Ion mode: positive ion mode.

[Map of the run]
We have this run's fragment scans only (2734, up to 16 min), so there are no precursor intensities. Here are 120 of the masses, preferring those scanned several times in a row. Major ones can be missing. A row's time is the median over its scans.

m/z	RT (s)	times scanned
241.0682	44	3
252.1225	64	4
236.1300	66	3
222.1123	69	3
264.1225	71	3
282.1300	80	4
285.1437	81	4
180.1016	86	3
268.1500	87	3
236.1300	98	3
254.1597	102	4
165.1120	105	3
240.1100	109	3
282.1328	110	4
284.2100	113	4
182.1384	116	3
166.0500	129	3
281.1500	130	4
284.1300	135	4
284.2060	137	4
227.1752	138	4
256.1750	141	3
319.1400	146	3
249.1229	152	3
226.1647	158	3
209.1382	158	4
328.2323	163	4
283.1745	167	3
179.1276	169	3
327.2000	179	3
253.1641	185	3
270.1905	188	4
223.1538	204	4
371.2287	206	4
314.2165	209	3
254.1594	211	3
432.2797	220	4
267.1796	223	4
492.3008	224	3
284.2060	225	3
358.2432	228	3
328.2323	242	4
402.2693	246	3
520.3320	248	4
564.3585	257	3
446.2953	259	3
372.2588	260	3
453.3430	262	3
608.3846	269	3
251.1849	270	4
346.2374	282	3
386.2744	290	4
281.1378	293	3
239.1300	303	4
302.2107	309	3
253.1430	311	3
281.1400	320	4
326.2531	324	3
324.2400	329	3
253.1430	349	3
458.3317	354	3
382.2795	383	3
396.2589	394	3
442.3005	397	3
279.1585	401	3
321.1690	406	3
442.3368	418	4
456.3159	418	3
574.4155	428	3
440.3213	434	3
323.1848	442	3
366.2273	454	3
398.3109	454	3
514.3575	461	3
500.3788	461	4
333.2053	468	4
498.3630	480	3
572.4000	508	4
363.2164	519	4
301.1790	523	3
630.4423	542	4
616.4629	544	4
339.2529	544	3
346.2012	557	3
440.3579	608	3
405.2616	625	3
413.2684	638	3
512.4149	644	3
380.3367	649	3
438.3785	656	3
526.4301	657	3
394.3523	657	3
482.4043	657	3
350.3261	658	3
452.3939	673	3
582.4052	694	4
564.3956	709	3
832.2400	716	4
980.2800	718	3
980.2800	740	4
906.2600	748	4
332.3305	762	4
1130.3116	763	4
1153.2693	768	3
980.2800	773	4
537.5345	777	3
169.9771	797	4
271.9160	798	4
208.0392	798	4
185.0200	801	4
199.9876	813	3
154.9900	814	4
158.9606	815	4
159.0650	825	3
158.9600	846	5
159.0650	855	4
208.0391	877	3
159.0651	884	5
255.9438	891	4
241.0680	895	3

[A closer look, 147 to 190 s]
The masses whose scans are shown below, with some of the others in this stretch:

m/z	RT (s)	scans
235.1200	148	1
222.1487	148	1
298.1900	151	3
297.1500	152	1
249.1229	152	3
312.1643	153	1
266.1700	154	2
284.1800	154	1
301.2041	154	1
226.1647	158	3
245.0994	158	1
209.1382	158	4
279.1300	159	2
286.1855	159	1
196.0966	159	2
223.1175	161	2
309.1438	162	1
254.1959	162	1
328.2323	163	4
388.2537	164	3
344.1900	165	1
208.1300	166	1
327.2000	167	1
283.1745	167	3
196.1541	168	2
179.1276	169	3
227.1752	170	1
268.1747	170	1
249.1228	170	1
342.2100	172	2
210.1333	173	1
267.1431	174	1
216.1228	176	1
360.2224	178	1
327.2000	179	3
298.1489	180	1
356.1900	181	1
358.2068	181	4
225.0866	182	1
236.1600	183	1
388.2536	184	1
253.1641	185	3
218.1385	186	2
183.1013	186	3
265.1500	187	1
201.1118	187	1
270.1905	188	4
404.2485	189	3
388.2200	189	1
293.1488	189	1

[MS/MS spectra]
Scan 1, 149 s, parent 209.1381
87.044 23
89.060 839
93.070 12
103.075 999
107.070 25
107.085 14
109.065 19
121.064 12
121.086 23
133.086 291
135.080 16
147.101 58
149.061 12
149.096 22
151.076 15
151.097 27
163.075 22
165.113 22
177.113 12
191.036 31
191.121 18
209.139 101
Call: Likely COCCOCCOCCOCCO (C9H20O5, [M+H]+).
Assigned peaks:
  209.139 C9H21O5+ precursor
  147.101 C7H15O3+ from *CCOCCOCCOC
  103.075 C5H11O2+ from *CCOCCOC
  89.060 C4H9O2+
Ranked candidates for C9H20O5 [M+H]+:
  COCCOCCOCCOCCO: 0.82
  none of these: 0.18

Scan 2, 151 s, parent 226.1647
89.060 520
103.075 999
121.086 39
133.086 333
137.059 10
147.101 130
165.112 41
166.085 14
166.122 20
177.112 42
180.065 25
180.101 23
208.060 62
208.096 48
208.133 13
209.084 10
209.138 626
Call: Comes out with scan 1, and together they fit one molecule, C9H20O5, as [M+H]+ there and [M+NH4]+ here. Likely COCCOCCOCCOCCO (C9H20O5, [M+NH4]+). Likely class: Organooxygen compounds.
Assigned peaks:
  209.138 C9H21O5+ (loss of NH3)
  177.112 C8H17O4+
  165.112 C7H17O4+ (loss of C2H7NO)
  147.101 C7H15O3+ from *CCOCCOCCOC
  103.075 C5H11O2+ from *CCOCCOC
  89.060 C4H9O2+
Ranked candidates for C9H20O5 [M+NH4]+:
  COCCOCCOCCOCCO: 0.71
  none of these: 0.29

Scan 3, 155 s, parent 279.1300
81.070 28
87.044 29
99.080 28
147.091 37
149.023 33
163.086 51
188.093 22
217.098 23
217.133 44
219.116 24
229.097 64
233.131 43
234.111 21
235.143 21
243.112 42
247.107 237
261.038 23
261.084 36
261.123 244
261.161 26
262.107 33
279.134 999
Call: Small ions: 99.080 C6H11O+, 87.044 C4H7O2+, 81.070 C6H9+. No confident formula. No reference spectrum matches.

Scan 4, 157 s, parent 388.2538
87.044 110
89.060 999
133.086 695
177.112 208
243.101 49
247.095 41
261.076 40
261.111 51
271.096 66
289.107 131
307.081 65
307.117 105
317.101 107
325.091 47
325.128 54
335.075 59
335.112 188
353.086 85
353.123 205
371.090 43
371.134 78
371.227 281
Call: Likely Octaethylene glycol, OCCOCCOCCOCCOCCOCCOCCOCCO (C16H34O9, [M+NH4]+).
Assigned peaks:
  371.227 C16H35O9+ (loss of NH3)
  177.112 C8H17O4+ from *CCOCCOCCOCCO
  89.060 C4H9O2+ from *CCOCCO
  87.044 C4H7O2+
Ranked candidates for C16H34O9 [M+NH4]+:
  Octaethylene glycol, OCCOCCOCCOCCOCCOCCOCCOCCO: 0.83
  none of these: 0.17

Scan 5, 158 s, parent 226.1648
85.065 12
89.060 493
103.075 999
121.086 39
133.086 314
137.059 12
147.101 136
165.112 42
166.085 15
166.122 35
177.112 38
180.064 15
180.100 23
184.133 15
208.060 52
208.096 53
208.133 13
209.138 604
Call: Comes out with scan 1, and the two masses fit one molecule, C9H20O5, as [M+H]+ there and [M+NH4]+ here. Likely COCCOCCOCCOCCO (C9H20O5, [M+NH4]+). Likely class: Organooxygen compounds.
Assigned peaks:
  209.138 C9H21O5+ (loss of NH3)
  165.112 C7H17O4+ (loss of C2H7NO)
  147.101 C7H15O3+ from *CCOCCOCCOC
  103.075 C5H11O2+ from *CCOCCOC
  89.060 C4H9O2+
Ranked candidates for C9H20O5 [M+NH4]+:
  COCCOCCOCCOCCO: 0.71
  none of these: 0.29

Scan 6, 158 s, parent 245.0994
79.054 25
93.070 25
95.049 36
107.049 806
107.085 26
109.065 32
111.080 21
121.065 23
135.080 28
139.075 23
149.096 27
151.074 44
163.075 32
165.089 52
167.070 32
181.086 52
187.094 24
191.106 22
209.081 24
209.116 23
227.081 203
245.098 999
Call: Likely formula C9H18O6 ([M+Na]+, ion C9H18NaO6+). Likely class: Carboxylic acids and derivatives. This ion alone may not settle the call.
Assigned peaks:
  245.098 C9H18NaO6+ precursor
  165.089 C8H14NaO2+ (loss of CH4O4)
  151.074 C9H11O2+
  107.049 C7H7O+
  95.049 C6H7O+

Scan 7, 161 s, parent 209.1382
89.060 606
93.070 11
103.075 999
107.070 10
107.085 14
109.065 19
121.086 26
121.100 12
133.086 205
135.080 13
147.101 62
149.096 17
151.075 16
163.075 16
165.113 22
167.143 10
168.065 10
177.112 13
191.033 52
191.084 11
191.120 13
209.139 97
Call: Likely COCCOCCOCCOCCO (C9H20O5, [M+H]+).
Assigned peaks:
  209.139 C9H21O5+ precursor
  147.101 C7H15O3+ from *CCOCCOCCOC
  103.075 C5H11O2+ from *CCOCCOC
  89.060 C4H9O2+
Ranked candidates for C9H20O5 [M+H]+:
  COCCOCCOCCOCCO: 0.82
  none of these: 0.18

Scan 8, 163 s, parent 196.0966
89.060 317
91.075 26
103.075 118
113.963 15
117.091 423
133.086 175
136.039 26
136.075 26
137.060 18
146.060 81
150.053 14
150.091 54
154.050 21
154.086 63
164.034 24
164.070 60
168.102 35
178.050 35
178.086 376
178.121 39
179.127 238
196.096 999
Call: Likely formula C10H13NO3 ([M+H]+, ion C10H14NO3+).
Assigned peaks:
  196.096 C10H14NO3+ precursor
  178.086 C10H12NO2+ (loss of H2O)
  168.102 C9H14NO2+ (loss of CO)
  164.070 C9H10NO2+ (loss of CH4O)
  154.086 C8H12NO2+ (loss of C2H2O)
  154.050 C7H8NO3+ (loss of C3H6)
  150.091 C9H12NO+ (loss of CH2O2)
  146.060 C9H8NO+
  137.060 C8H9O2+ (loss of C2H5NO)
  136.075 C8H10NO+ (loss of C2H4O2)
  136.039 C7H6NO2+ (loss of C3H8O)
  103.075 C5H11O2+ (loss of C5H3NO)
  91.075 C4H11O2+
  89.060 C4H9O2+

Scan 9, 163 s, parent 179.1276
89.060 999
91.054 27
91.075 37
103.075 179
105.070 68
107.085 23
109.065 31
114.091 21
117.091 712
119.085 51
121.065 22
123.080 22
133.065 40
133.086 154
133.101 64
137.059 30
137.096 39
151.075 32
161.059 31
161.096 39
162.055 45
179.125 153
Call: Tentatively 2-[2-(2-Ethoxyethoxy)ethoxy]ethanol, CCOCCOCCOCCO or a related isomer (C8H18O4, [M+H]+).
Assigned peaks:
  179.125 C8H19O4+ precursor
  117.091 C6H13O2+ (loss of C2H6O2)
  103.075 C5H11O2+ (loss of C3H8O2)
  89.060 C4H9O2+ (loss of C4H10O2)
Ranked candidates for C8H18O4 [M+H]+:
  2-[2-(2-Ethoxyethoxy)ethoxy]ethanol, CCOCCOCCOCCO: 0.28
  none of these: 0.72

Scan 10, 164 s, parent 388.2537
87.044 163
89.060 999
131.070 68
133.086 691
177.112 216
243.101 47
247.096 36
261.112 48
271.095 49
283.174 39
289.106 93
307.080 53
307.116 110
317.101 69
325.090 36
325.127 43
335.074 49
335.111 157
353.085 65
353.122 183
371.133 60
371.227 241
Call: Likely Octaethylene glycol, OCCOCCOCCOCCOCCOCCOCCOCCO (C16H34O9, [M+NH4]+).
Assigned peaks:
  371.227 C16H35O9+ (loss of NH3)
  177.112 C8H17O4+ from *CCOCCOCCOCCO
  131.070 C6H11O3+
  89.060 C4H9O2+ from *CCOCCO
  87.044 C4H7O2+
Ranked candidates for C16H34O9 [M+NH4]+:
  Octaethylene glycol, OCCOCCOCCOCCOCCOCCOCCOCCO: 0.86
  none of these: 0.14

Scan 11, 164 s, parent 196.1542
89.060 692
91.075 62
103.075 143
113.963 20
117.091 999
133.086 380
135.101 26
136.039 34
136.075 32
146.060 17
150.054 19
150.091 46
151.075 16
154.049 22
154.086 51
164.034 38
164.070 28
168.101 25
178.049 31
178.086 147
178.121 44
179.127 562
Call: Comes out with scan 9, and together they fit one molecule, C8H18O4, as [M+H]+ there and [M+NH4]+ here. Likely 2-[2-(2-Ethoxyethoxy)ethoxy]ethanol, CCOCCOCCOCCO (C8H18O4, [M+NH4]+).
Assigned peaks:
  179.127 C8H19O4+ (loss of NH3)
  117.091 C6H13O2+ from *CCOCCOCC
  103.075 C5H11O2+ from *COCCOCC
  91.075 C4H11O2+
  89.060 C4H9O2+
Ranked candidates for C8H18O4 [M+NH4]+:
  2-[2-(2-Ethoxyethoxy)ethoxy]ethanol, CCOCCOCCOCCO: 0.72
  none of these: 0.28

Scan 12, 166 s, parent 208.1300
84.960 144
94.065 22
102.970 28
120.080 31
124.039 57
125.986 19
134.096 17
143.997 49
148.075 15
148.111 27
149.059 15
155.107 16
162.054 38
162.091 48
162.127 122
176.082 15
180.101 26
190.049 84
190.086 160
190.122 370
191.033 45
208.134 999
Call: Ion formula C12H18NO2+; adduct and structure open.
Assigned peaks:
  208.134 C12H18NO2+ precursor
  190.122 C12H16NO+ (loss of H2O)
  180.101 C10H14NO2+ (loss of C2H4)
  162.127 C11H16N+ (loss of CH2O2)
  162.091 C10H12NO+ (loss of C2H6O)
  155.107 C9H15O2+ (loss of C3H3N)
  149.059 C9H9O2+ (loss of C3H9N)
  148.111 C10H14N+ (loss of C2H4O2)
  148.075 C9H10NO+ (loss of C3H8O)
  134.096 C9H12N+ (loss of C3H6O2)
  124.039 C6H6NO2+ (loss of C6H12)
  120.080 C8H10N+ (loss of C4H8O2)
  94.065 C6H8N+

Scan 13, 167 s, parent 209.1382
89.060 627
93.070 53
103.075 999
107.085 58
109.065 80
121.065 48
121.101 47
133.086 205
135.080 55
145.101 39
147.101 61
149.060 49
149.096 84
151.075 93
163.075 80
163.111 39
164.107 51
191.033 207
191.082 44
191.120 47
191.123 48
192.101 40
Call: Likely COCCOCCOCCOCCO (C9H20O5, [M+H]+).
Assigned peaks:
  147.101 C7H15O3+ from *CCOCCOCCOC
  121.065 C8H9O+
  109.065 C7H9O+
  107.085 C8H11+
  103.075 C5H11O2+ from *CCOCCOC
  93.070 C7H9+
  89.060 C4H9O2+
Ranked candidates for C9H20O5 [M+H]+:
  COCCOCCOCCOCCO: 0.77
  none of these: 0.23

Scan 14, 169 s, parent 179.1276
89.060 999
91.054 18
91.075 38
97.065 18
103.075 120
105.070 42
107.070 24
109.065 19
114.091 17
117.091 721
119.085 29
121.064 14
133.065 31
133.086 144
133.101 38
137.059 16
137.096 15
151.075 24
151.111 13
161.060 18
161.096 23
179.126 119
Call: Appears at about the same time as scan 11, and the two masses fit one molecule, C8H18O4, as [M+NH4]+ there and [M+H]+ here. Tentatively 2-[2-(2-Ethoxyethoxy)ethoxy]ethanol, CCOCCOCCOCCO or a related isomer (C8H18O4, [M+H]+). Likely class: Organooxygen compounds.
Assigned peaks:
  179.126 C8H19O4+ precursor
  117.091 C6H13O2+ (loss of C2H6O2)
  103.075 C5H11O2+ (loss of C3H8O2)
  89.060 C4H9O2+ (loss of C4H10O2)
Ranked candidates for C8H18O4 [M+H]+:
  2-[2-(2-Ethoxyethoxy)ethoxy]ethanol, CCOCCOCCOCCO: 0.28
  none of these: 0.72

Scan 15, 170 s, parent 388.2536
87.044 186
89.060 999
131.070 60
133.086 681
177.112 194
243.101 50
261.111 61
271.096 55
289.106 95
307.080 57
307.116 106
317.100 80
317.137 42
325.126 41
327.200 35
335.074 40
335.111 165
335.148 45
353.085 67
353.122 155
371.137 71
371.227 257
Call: Likely Octaethylene glycol, OCCOCCOCCOCCOCCOCCOCCOCCO (C16H34O9, [M+NH4]+). Likely class: Organooxygen compounds.
Assigned peaks:
  371.227 C16H35O9+ (loss of NH3)
  177.112 C8H17O4+ from *CCOCCOCCOCCO
  131.070 C6H11O3+
  89.060 C4H9O2+ from *CCOCCO
  87.044 C4H7O2+
Ranked candidates for C16H34O9 [M+NH4]+:
  Octaethylene glycol, OCCOCCOCCOCCOCCOCCOCCOCCO: 0.85
  none of these: 0.15

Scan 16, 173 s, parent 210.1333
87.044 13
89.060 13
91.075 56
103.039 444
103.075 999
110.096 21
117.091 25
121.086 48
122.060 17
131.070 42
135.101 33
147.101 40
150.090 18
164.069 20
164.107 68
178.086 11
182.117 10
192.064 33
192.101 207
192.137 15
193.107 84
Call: Likely formula C8H16O5 ([M+NH4]+, ion C8H20NO5+).
Assigned peaks:
  147.101 C7H15O3+ (loss of CH5NO2)
  131.070 C6H11O3+
  103.075 C5H11O2+
  103.039 C4H7O3+
  91.075 C4H11O2+

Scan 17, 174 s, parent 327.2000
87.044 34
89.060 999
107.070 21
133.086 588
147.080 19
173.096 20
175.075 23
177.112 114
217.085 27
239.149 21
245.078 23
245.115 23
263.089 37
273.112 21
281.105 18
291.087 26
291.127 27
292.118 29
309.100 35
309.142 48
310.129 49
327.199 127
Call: Likely heptaethylene glycol, OCCOCCOCCOCCOCCOCCOCCO or a close isomer (C14H30O8, [M+H]+).
Assigned peaks:
  327.199 C14H31O8+ precursor
  177.112 C8H17O4+
  89.060 C4H9O2+
Ranked candidates for C14H30O8 [M+H]+:
  heptaethylene glycol, OCCOCCOCCOCCOCCOCCOCCO: 0.14
  none of these: 0.86

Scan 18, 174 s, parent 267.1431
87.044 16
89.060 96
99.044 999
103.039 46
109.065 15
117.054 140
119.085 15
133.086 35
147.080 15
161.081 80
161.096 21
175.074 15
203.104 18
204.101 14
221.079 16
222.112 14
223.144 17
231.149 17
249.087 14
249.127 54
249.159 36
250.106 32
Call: Likely formula C11H22O7 ([M+H]+, ion C11H23O7+).
Assigned peaks:
  161.081 C7H13O4+
  117.054 C5H9O3+
  103.039 C4H7O3+
  99.044 C5H7O2+
  89.060 C4H9O2+

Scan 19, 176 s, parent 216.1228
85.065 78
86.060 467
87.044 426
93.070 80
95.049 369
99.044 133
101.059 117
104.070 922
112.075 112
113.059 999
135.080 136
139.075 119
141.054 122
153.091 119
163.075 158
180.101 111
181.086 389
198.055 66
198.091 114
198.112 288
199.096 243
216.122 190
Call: Likely formula C10H17NO4 ([M+H]+, ion C10H18NO4+).
Assigned peaks:
  216.122 C10H18NO4+ precursor
  199.096 C10H15O4+ (loss of NH3)
  198.112 C10H16NO3+ (loss of H2O)
  181.086 C10H13O3+ (loss of H2O + NH3)
  180.101 C10H14NO2+ (loss of 2 H2O)
  163.075 C10H11O2+ (loss of 2 H2O + NH3)
  153.091 C9H13O2+ (loss of CH5NO2)
  141.054 C7H9O3+ (loss of C3H9NO)
  139.075 C8H11O2+ (loss of C2H7NO2)
  135.080 C9H11O+
  113.059 C6H9O2+
  112.075 C6H10NO+
  104.070 C4H10NO2+
  101.059 C5H9O2+
  99.044 C5H7O2+
  95.049 C6H7O+
  93.070 C7H9+
  87.044 C4H7O2+
  86.060 C4H8NO+
  85.065 C5H9O+

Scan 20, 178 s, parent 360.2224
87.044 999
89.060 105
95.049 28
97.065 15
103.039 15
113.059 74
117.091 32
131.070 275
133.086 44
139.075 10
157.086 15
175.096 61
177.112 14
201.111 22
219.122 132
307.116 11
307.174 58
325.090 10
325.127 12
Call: Ion formula C14H34NO9+; adduct and structure open. This ion alone may not settle the call.
Assigned peaks:
  307.174 C14H27O7+ (loss of 2 H2O + NH3)
  175.096 C8H15O4+
  131.070 C6H11O3+
  113.059 C6H9O2+
  89.060 C4H9O2+
  87.044 C4H7O2+

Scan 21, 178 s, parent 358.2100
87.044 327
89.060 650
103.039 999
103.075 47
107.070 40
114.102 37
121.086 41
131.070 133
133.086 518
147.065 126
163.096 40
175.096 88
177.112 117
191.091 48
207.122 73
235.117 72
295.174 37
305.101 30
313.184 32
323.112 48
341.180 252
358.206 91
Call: Tentatively CC(C)CC(NC(=O)C1OC1C(=O)O)C(=O)NCCCCNC(=N)N or a related isomer (C15H27N5O5, [M+H]+). This scan alone may not settle the call.
Assigned peaks:
  358.206 C15H28N5O5+ precursor
  341.180 C15H25N4O5+ (loss of NH3)
  207.122 C9H19O5+
  191.091 C8H15O5+
  177.112 C8H17O4+
  175.096 C8H15O4+
  147.065 C6H11O4+
  131.070 C6H11O3+
  107.070 C4H11O3+
  103.075 C5H11O2+
  103.039 C4H7O3+
  89.060 C4H9O2+
  87.044 C4H7O2+
Ranked candidates for C15H27N5O5 [M+H]+:
  CC(C)CC(NC(=O)C1OC1C(=O)O)C(=O)NCCCCNC(=N)N: 0.11
  none of these: 0.89

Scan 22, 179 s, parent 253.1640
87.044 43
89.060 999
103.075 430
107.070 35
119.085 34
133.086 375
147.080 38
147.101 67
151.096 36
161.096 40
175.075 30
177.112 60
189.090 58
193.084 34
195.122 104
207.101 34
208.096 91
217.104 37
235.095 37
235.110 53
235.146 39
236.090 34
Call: Ion formula C11H25O6+; adduct and structure open. Likely class: Organooxygen compounds.
Assigned peaks:
  195.122 C8H19O5+ (loss of C3H6O)
  177.112 C8H17O4+ (loss of C3H8O2)
  147.101 C7H15O3+
  103.075 C5H11O2+
  89.060 C4H9O2+
  87.044 C4H7O2+

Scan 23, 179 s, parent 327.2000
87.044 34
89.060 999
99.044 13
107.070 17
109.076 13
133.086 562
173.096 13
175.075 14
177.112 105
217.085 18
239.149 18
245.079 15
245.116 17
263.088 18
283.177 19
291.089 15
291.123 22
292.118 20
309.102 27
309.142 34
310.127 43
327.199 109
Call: Tentatively heptaethylene glycol, OCCOCCOCCOCCOCCOCCOCCO or a related isomer (C14H30O8, [M+H]+).
Assigned peaks:
  327.199 C14H31O8+ precursor
  177.112 C8H17O4+
  89.060 C4H9O2+
Ranked candidates for C14H30O8 [M+H]+:
  heptaethylene glycol, OCCOCCOCCOCCOCCOCCOCCO: 0.14
  none of these: 0.86

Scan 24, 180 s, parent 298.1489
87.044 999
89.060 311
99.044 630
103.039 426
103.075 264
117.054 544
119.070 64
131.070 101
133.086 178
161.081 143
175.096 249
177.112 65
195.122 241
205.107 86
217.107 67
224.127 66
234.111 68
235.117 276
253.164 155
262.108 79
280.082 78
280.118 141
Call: Likely formula C11H20O8 ([M+NH4]+, ion C11H24NO8+).
Assigned peaks:
  235.117 C10H19O6+ (loss of CH5NO2)
  217.107 C10H17O5+
  205.107 C9H17O5+ (loss of C2H7NO3)
  195.122 C8H19O5+
  177.112 C8H17O4+
  175.096 C8H15O4+
  161.081 C7H13O4+
  131.070 C6H11O3+
  119.070 C5H11O3+
  117.054 C5H9O3+
  103.075 C5H11O2+
  103.039 C4H7O3+
  99.044 C5H7O2+
  89.060 C4H9O2+
  87.044 C4H7O2+

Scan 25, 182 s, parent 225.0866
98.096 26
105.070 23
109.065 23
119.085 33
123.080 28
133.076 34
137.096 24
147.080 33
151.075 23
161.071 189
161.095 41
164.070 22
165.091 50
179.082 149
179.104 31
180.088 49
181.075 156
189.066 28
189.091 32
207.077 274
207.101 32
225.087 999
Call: Likely formula C10H12N2O4 ([M+H]+, ion C10H13N2O4+).
Assigned peaks:
  225.087 C10H13N2O4+ precursor
  207.077 C10H11N2O3+ (loss of H2O)
  189.066 C10H9N2O2+ (loss of 2 H2O)
  180.088 C9H12N2O2+•
  179.082 C9H11N2O2+ (loss of CH2O2)
  164.070 C9H10NO2+ (loss of CH3NO2)
  161.071 C9H9N2O+ (loss of CH2O2 + H2O)
  151.075 C9H11O2+ (loss of CH2N2O2)
  137.096 C9H13O+ (loss of CN2O3)
  133.076 C8H9N2+ (loss of C2H4O4)
  123.080 C8H11O+
  119.085 C9H11+
  109.065 C7H9O+
  105.070 C8H9+

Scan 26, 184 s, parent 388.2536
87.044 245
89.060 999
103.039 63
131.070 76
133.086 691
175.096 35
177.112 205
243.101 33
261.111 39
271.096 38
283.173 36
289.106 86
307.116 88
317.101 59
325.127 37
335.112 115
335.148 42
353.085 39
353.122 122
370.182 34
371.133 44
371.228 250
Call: Tentatively Octaethylene glycol, OCCOCCOCCOCCOCCOCCOCCOCCO (C16H34O9, [M+NH4]+).
Assigned peaks:
  371.228 C16H35O9+ (loss of NH3)
  177.112 C8H17O4+
  131.070 C6H11O3+
  103.039 C4H7O3+
  89.060 C4H9O2+
  87.044 C4H7O2+
Ranked candidates for C16H34O9 [M+NH4]+:
  Octaethylene glycol, OCCOCCOCCOCCOCCOCCOCCOCCO: 0.69
  none of these: 0.31

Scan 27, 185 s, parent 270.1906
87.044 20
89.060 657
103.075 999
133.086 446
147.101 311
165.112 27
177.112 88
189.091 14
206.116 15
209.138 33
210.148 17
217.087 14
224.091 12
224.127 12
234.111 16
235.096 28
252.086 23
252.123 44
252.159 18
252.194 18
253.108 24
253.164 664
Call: [M+NH4]+ of C11H24O6: 2,5,8,11,14-Pentaoxahexadecan-16-ol, COCCOCCOCCOCCOCCO.
Assigned peaks:
  253.164 C11H25O6+ (loss of NH3)
  177.112 C8H17O4+
  147.101 C7H15O3+ from *CCOCCOCCOC
  103.075 C5H11O2+ from *CCOCCOC
  89.060 C4H9O2+
Ranked candidates for C11H24O6 [M+NH4]+:
  2,5,8,11,14-Pentaoxahexadecan-16-ol, COCCOCCOCCOCCOCCO: 0.95
  none of these: 0.05

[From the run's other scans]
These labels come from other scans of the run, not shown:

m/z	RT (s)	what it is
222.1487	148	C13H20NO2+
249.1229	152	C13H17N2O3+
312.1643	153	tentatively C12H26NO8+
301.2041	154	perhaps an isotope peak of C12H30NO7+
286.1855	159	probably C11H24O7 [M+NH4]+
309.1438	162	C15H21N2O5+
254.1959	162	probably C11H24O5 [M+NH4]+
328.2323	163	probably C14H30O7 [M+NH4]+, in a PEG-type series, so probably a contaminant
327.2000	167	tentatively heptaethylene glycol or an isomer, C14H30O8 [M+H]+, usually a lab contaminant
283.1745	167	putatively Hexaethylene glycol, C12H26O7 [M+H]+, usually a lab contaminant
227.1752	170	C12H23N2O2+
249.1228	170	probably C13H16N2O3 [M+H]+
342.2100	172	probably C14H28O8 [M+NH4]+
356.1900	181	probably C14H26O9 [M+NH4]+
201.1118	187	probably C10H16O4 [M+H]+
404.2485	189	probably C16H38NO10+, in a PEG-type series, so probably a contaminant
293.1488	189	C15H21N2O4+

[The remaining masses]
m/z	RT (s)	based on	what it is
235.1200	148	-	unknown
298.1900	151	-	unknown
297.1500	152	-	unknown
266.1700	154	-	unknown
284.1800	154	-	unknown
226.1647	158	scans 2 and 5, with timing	probably [M+NH4]+ of the molecule that gives 209.1382 (likely COCCOCCOCCOCCO), usually a lab contaminant
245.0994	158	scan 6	probably C9H18O6 [M+Na]+
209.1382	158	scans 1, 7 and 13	likely COCCOCCOCCOCCO, C9H20O5 [M+H]+, usually a lab contaminant
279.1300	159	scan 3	unknown
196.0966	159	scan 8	probably C10H13NO3 [M+H]+
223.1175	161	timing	probably [M+H]+ of the molecule that gives 245.0994 (C9H18O6)
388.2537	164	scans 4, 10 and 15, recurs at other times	likely Octaethylene glycol, C16H34O9 [M+NH4]+, usually a lab contaminant (perhaps background, or a peak's tail)
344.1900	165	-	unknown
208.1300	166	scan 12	C12H18NO2+
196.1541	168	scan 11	likely 2-[2-(2-Ethoxyethoxy)ethoxy]ethanol, C8H18O4 [M+NH4]+, usually a lab contaminant
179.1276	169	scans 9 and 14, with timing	probably [M+H]+ of the molecule that gives 196.1541 (likely 2-[2-(2-Ethoxyethoxy)ethoxy]ethanol), usually a lab contaminant
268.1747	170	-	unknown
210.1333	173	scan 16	probably C8H16O5 [M+NH4]+
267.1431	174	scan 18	probably C11H22O7 [M+H]+
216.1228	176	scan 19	probably C10H17NO4 [M+H]+
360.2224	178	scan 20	probably C14H34NO9+, in a PEG-type series, so probably a contaminant
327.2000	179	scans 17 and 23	likely heptaethylene glycol or an isomer, C14H30O8 [M+H]+, usually a lab contaminant
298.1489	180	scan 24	probably C11H20O8 [M+NH4]+
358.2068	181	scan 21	tentatively CC(C)CC(NC(=O)C1OC1C(=O)O)C(=O)NCCCCNC(=N)N or an isomer, C15H27N5O5 [M+H]+, usually a lab contaminant
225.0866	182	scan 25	probably C10H12N2O4 [M+H]+
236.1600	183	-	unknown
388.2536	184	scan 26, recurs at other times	tentatively Octaethylene glycol, C16H34O9 [M+NH4]+, usually a lab contaminant (perhaps background, or a peak's tail)
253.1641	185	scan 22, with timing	probably [M+H]+ of the molecule that gives 270.1905 (2,5,8,11,14-Pentaoxahexadecan-16-ol), usually a lab contaminant
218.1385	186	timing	probably [M+NH4]+ of the molecule that gives 201.1118 (C10H16O4)
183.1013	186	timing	probably [M+H-H2O]+ of the molecule that gives 201.1118 (C10H16O4)
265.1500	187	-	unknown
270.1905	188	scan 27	2,5,8,11,14-Pentaoxahexadecan-16-ol, C11H24O6 [M+NH4]+, usually a lab contaminant
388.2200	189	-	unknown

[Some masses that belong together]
- At 158 s, 2 masses probably come from one molecule, C9H18O6: 245.0994 [M+Na]+ and 223.1175 [M+H]+.
- At 158 s, 2 masses probably come from one molecule, likely COCCOCCOCCOCCO (C9H20O5), usually a lab contaminant: 209.1382 [M+H]+ and 226.1647 [M+NH4]+.
- At 168 s, 2 masses probably come from one molecule, likely 2-[2-(2-Ethoxyethoxy)ethoxy]ethanol (C8H18O4), usually a lab contaminant: 196.1541 [M+NH4]+ and 179.1276 [M+H]+.
- At 187 s, 3 masses probably come from one molecule, C10H16O4: 201.1118 [M+H]+, 218.1385 [M+NH4]+ and 183.1013 [M+H-H2O]+.
- At 188 s, 2 masses probably come from one molecule, 2,5,8,11,14-Pentaoxahexadecan-16-ol (C11H24O6), usually a lab contaminant: 270.1905 [M+NH4]+ and 253.1641 [M+H]+.